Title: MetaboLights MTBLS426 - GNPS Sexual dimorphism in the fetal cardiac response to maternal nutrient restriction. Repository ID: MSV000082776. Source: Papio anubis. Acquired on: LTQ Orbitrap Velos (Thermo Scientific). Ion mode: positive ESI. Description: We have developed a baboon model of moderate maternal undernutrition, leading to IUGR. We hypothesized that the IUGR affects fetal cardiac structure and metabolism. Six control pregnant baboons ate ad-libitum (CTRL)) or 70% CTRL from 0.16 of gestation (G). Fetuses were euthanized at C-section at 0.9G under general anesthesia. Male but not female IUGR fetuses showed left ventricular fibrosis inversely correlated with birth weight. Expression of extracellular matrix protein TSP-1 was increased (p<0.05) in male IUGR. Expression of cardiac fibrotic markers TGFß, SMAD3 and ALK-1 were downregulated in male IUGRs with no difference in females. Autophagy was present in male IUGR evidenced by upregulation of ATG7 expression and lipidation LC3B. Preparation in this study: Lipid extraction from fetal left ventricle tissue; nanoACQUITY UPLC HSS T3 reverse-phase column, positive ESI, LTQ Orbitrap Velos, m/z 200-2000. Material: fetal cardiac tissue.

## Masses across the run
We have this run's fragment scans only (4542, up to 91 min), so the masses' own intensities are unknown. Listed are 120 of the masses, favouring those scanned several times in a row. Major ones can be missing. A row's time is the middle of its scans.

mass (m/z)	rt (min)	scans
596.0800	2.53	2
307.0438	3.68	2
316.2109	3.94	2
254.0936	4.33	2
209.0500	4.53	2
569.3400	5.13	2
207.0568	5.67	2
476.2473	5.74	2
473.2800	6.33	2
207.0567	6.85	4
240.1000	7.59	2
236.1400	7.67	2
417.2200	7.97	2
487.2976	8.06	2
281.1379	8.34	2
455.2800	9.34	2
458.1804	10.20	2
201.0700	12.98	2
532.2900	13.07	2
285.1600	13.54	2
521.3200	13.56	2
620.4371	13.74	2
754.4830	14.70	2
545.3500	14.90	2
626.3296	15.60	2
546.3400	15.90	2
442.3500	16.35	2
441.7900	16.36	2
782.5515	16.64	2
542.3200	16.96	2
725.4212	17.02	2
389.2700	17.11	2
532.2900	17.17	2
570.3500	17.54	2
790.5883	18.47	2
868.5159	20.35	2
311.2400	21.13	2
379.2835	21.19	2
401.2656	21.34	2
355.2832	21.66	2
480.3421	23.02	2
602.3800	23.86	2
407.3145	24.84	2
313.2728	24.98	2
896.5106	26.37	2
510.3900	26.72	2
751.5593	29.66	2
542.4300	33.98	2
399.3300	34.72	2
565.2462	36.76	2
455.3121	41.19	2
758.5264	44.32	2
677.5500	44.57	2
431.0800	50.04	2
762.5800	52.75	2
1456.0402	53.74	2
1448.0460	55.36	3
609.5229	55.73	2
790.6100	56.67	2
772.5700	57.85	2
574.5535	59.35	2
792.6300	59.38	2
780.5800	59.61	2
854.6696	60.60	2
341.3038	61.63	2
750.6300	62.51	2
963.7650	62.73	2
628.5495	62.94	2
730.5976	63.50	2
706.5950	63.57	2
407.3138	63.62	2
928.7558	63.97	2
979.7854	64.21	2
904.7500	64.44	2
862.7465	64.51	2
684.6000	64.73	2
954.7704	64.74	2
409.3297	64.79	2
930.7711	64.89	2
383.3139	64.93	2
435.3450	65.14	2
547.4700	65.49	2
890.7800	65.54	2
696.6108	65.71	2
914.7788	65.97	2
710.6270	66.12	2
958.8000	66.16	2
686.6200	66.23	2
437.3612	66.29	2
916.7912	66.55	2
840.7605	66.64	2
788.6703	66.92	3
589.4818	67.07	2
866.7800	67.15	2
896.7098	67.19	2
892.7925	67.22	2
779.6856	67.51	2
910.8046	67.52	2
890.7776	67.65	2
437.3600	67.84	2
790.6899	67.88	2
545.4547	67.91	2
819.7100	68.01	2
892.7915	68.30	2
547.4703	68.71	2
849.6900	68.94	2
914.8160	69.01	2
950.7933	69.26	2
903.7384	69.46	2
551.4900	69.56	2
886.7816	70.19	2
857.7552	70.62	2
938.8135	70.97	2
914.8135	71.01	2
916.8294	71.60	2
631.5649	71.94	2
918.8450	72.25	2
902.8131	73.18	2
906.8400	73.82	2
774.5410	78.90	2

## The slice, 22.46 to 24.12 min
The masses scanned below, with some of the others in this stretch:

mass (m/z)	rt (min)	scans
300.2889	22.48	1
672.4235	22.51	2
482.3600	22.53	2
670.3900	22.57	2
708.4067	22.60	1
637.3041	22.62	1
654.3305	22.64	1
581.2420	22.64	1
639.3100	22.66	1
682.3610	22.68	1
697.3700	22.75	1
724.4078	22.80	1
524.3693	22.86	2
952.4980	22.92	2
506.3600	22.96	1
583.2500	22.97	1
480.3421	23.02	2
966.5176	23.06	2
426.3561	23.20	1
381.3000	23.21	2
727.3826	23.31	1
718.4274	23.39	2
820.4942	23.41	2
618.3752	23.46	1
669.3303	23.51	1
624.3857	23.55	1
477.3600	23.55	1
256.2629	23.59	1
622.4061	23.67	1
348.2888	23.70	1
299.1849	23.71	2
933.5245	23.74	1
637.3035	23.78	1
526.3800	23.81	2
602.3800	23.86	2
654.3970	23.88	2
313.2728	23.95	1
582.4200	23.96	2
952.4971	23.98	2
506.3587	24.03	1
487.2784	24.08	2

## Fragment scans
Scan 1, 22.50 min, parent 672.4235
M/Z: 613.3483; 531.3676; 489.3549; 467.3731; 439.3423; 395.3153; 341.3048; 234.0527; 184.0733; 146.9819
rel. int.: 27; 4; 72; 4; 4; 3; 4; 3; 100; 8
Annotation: Ion formula probably C35H63NO9P+.
Peak assignments: 184.0733 = C5H15NO4P+; 467.3731 = C28H51O5+; 489.3549 = C30H49O5+; 613.3483 = C32H54O9P+ (C3H9N lost)

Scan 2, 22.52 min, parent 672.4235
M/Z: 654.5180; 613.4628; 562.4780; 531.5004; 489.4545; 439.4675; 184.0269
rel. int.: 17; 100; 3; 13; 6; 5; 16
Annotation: Ion formula probably C35H63NO9P+. A better scan would help confirm this. Much of the strong signal is not assigned to this ion.

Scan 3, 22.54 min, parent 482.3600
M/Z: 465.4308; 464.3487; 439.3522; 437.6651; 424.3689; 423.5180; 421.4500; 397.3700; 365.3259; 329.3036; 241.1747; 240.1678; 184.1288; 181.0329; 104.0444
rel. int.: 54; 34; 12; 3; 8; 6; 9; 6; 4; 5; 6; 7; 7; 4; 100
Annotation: Ion formula C24H53NO6P+; adduct and structure open. A better scan would help confirm this. Much of the strong signal is not assigned to this ion.

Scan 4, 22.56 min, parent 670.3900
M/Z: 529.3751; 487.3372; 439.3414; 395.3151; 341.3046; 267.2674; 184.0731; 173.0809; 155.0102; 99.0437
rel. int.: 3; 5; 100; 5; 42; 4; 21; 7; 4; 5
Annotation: Candidate ion formulas, none certain: C31H61NO12P+ 0.23. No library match.

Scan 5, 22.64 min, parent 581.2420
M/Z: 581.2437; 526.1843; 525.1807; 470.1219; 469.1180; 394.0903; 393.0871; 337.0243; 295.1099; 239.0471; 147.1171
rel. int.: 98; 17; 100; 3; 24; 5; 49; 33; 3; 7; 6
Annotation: Mass differences fit C4H8 to 525.1807. Fragments with one fitting formula: 147.1171 C11H15+. No confident formula. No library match.

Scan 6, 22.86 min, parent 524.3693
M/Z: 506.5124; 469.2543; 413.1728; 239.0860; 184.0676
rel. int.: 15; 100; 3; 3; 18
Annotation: Ion formula probably C26H55NO7P+. Much of the strong signal is not assigned to this ion.

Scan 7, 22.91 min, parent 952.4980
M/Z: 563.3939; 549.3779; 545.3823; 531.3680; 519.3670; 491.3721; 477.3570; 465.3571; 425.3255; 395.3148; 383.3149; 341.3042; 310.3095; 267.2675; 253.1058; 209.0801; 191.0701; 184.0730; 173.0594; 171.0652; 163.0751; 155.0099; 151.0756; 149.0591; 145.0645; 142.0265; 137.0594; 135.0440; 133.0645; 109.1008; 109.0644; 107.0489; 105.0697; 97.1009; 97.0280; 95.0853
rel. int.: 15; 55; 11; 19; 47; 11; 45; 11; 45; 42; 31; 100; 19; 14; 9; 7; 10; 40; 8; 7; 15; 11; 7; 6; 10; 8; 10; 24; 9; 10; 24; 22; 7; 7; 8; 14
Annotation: Fragments with one fitting formula: 109.1008 C8H13+, 105.0697 C8H9+, 97.1009 C7H13+, 95.0853 C7H11+. No confident formula. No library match.

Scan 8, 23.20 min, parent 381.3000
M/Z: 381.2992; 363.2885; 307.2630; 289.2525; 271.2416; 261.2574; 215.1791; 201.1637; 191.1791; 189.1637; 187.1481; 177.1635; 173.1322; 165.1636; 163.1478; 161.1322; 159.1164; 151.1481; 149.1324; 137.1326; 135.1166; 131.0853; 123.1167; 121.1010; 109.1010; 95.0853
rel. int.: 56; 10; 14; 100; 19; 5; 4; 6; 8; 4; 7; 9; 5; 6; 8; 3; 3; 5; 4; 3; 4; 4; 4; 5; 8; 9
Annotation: Ion C23H41O4+, likely [M+H]+ of C23H40O4; structure open.
Peak assignments: 95.0853 = C7H11+; 109.1010 = C8H13+; 121.1010 = C9H13+; 123.1167 = C9H15+; 135.1166 = C10H15+; 151.1481 = C11H19+; 163.1478 = C12H19+; 165.1636 = C12H21+; 173.1322 = C13H17+; 177.1635 = C13H21+; 187.1481 = C14H19+; 189.1637 = C14H21+; 191.1791 = C14H23+; 201.1637 = C15H21+; 261.2574 = C19H33+; 271.2416 = C20H31+; 289.2525 = C20H33O+ (C3H8O3 lost); 307.2630 = C20H35O2+ (C3H6O2 lost); 363.2885 = C23H39O3+ (H2O lost); 381.2992 = C23H41O4+ precursor

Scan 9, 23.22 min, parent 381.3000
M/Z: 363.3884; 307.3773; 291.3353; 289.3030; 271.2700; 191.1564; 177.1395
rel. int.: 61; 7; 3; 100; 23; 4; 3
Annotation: Ion formula C23H41O4+; adduct and structure open. A better scan would help confirm this. Much of the strong signal is not assigned to this ion.

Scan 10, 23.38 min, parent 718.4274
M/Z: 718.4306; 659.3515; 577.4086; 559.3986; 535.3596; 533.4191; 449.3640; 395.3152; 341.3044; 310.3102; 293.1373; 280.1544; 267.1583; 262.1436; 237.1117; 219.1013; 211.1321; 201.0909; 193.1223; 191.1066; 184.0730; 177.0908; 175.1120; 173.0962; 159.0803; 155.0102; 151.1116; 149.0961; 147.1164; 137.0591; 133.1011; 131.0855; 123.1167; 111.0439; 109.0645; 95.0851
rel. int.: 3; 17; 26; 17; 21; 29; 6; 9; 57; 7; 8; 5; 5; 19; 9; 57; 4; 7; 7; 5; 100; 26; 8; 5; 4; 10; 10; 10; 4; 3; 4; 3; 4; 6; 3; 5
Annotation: Mass differences fit C2H8NO4P to 577.4086. Candidate ion formulas, none certain: C36H65NO11P+ 0.57. Under C36H65NO11P+: peaks explained: 659.3515 C33H56O11P+, 577.4086 C34H57O7+, 535.3596 C31H51O7+, 533.4191 C33H57O5+, 449.3640 C28H49O4+, 395.3152 C24H43O4+, 341.3044 C21H41O3+, 310.3102 C20H40NO+, 293.1373 C16H21O5+, 280.1544 C15H22NO4+, 267.1583 C15H23O4+, 262.1436 C15H20NO3+, 237.1117 C13H17O4+, 219.1013 C13H15O3+, 201.0909 C13H13O2+, 193.1223 C12H17O2+, 191.1066 C12H15O2+, 184.0730 C5H15NO4P+, 177.0908 C11H13O2+, 175.1120 C12H15O+, 173.0962 C12H13O+, 159.0803 C11H11O+, 155.0102 C3H8O5P+, 151.1116 C10H15O+, 149.0961 C10H13O+, 111.0439 C6H7O2+, 95.0851 C7H11+. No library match.

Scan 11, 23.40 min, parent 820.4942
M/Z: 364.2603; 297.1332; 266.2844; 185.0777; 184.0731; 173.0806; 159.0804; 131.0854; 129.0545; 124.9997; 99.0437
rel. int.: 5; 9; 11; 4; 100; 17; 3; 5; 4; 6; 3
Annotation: Ion formula probably C41H75NO13P+.
Peak assignments: 124.9997 = C2H6O4P+; 129.0545 = C6H9O3+; 131.0854 = C10H11+; 173.0806 = C8H13O4+; 184.0731 = C5H15NO4P+; 266.2844 = C18H36N+; 297.1332 = C15H21O6+; 364.2603 = C18H39NO4P+

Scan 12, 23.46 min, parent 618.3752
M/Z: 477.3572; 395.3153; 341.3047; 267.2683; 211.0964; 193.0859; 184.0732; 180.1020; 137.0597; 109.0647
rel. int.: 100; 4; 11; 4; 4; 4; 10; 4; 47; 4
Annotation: Ion formula C31H57NO9P+; adduct and structure open. Class: Glycerophospholipids.
Peak assignments: 109.0647 = C7H9O+; 137.0597 = C8H9O2+; 184.0732 = C5H15NO4P+; 193.0859 = C11H13O3+; 341.3047 = C21H41O3+; 395.3153 = C24H43O4+; 477.3572 = C29H49O5+

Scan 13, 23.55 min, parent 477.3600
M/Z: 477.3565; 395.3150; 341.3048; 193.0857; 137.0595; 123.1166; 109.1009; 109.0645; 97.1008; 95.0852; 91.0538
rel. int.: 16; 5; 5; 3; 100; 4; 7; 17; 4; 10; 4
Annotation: Fragments with one fitting formula: 109.1009 C8H13+, 95.0852 C7H11+. Candidate ion formulas, none certain: C26H53O5S+ 0.36. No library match.

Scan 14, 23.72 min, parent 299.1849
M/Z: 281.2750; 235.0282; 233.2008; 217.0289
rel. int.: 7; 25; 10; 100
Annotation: Ion formula probably C16H27O5+. Much of the strong signal is not assigned to this ion.

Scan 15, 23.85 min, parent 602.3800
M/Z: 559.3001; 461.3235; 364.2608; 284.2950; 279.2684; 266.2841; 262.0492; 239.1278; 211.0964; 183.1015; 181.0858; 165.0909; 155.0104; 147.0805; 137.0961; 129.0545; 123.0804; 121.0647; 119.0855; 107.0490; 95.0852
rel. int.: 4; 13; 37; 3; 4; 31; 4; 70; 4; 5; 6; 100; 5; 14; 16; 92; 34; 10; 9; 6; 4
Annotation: Fragments with one fitting formula: 137.0961 C9H13O+, 129.0545 C6H9O3+, 123.0804 C8H11O+, 121.0647 C8H9O+, 119.0855 C9H11+. Candidate ion formulas, none certain: C31H57NO8P+ 0.48. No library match.

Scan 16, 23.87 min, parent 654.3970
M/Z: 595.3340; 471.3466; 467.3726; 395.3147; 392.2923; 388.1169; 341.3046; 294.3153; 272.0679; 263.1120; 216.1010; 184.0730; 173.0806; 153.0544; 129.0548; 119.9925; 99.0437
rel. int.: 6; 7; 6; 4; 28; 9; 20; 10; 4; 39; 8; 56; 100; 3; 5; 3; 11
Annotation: Candidate ion formulas, none certain: C38H56NO8+ 0.29. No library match.

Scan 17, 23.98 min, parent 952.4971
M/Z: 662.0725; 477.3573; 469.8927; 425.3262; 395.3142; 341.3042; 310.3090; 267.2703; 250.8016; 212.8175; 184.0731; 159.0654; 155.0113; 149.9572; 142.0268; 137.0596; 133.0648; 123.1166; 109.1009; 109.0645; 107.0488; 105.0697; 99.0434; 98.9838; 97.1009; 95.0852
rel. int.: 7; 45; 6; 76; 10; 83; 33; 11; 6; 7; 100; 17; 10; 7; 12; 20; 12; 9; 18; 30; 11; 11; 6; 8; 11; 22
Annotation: Fragments with one fitting formula: 123.1166 C9H15+, 109.1009 C8H13+, 105.0697 C8H9+, 97.1009 C7H13+, 95.0852 C7H11+. No confident formula. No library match.

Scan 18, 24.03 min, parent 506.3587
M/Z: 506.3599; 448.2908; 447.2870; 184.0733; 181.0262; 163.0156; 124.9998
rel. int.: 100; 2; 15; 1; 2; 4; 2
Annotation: LPC O-18:2, C26H52NO6P, [M+H]+ (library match). Compound class: ether lysophosphatidylcholine.
Peak assignments: 124.9998 = C2H6O4P+; 163.0156 = C5H8O4P+; 181.0262 = C5H10O5P+; 184.0733 = C5H15NO4P+; 447.2870 = C23H44O6P+ (C3H9N lost); 506.3599 = C26H53NO6P+ precursor

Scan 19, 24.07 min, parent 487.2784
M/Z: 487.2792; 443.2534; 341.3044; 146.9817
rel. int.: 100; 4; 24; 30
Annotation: Ion C23H45NaO7P+, likely [M+Na]+ of C23H45O7P; structure open. Class: Glycerophospholipids.
Peak assignments: 146.9817 = C2H5NaO4P+; 341.3044 = C21H41O3+; 487.2792 = C23H45NaO7P+ precursor
Possible structures for C23H45O7P [M+Na]+ (probability): CCCCCCCCCCCCCCCCCC(=O)OCC(O)COP1(=O)OCCO1 (in silico) 0.19; something else 0.81

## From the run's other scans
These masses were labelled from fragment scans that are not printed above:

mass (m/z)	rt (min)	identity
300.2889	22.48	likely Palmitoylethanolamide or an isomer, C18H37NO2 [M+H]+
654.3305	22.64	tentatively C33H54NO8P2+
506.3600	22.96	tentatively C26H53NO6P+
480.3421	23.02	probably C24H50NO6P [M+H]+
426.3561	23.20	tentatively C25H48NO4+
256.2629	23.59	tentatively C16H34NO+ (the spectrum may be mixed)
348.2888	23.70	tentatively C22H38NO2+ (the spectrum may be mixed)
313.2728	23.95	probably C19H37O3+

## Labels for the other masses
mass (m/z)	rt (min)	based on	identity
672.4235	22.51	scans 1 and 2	tentatively C35H63NO9P+
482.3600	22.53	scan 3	probably C24H53NO6P+ (the spectrum may be mixed)
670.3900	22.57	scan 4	unassigned
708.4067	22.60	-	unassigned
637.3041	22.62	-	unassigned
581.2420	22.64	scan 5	unassigned
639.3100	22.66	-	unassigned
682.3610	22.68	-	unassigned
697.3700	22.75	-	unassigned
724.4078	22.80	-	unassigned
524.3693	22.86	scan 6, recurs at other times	tentatively C26H55NO7P+ (the spectrum may be mixed) (perhaps background, or a peak's tail)
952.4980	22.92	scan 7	unassigned
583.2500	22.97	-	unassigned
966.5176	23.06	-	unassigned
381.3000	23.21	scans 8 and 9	probably C23H40O4 [M+H]+
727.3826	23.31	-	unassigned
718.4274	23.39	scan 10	unassigned
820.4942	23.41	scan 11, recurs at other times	tentatively C41H75NO13P+ (perhaps background, or a peak's tail)
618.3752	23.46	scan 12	C31H57NO9P+
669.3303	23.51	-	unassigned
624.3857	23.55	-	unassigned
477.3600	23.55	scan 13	unassigned
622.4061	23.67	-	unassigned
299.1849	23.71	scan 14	tentatively C16H27O5+ (the spectrum may be mixed)
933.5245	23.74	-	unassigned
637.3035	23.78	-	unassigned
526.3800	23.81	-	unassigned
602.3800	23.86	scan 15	unassigned
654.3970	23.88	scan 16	unassigned
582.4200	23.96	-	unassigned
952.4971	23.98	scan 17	unassigned
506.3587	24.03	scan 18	putatively LPC O-18:2, C26H52NO6P [M+H]+
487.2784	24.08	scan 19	probably C23H45O7P [M+Na]+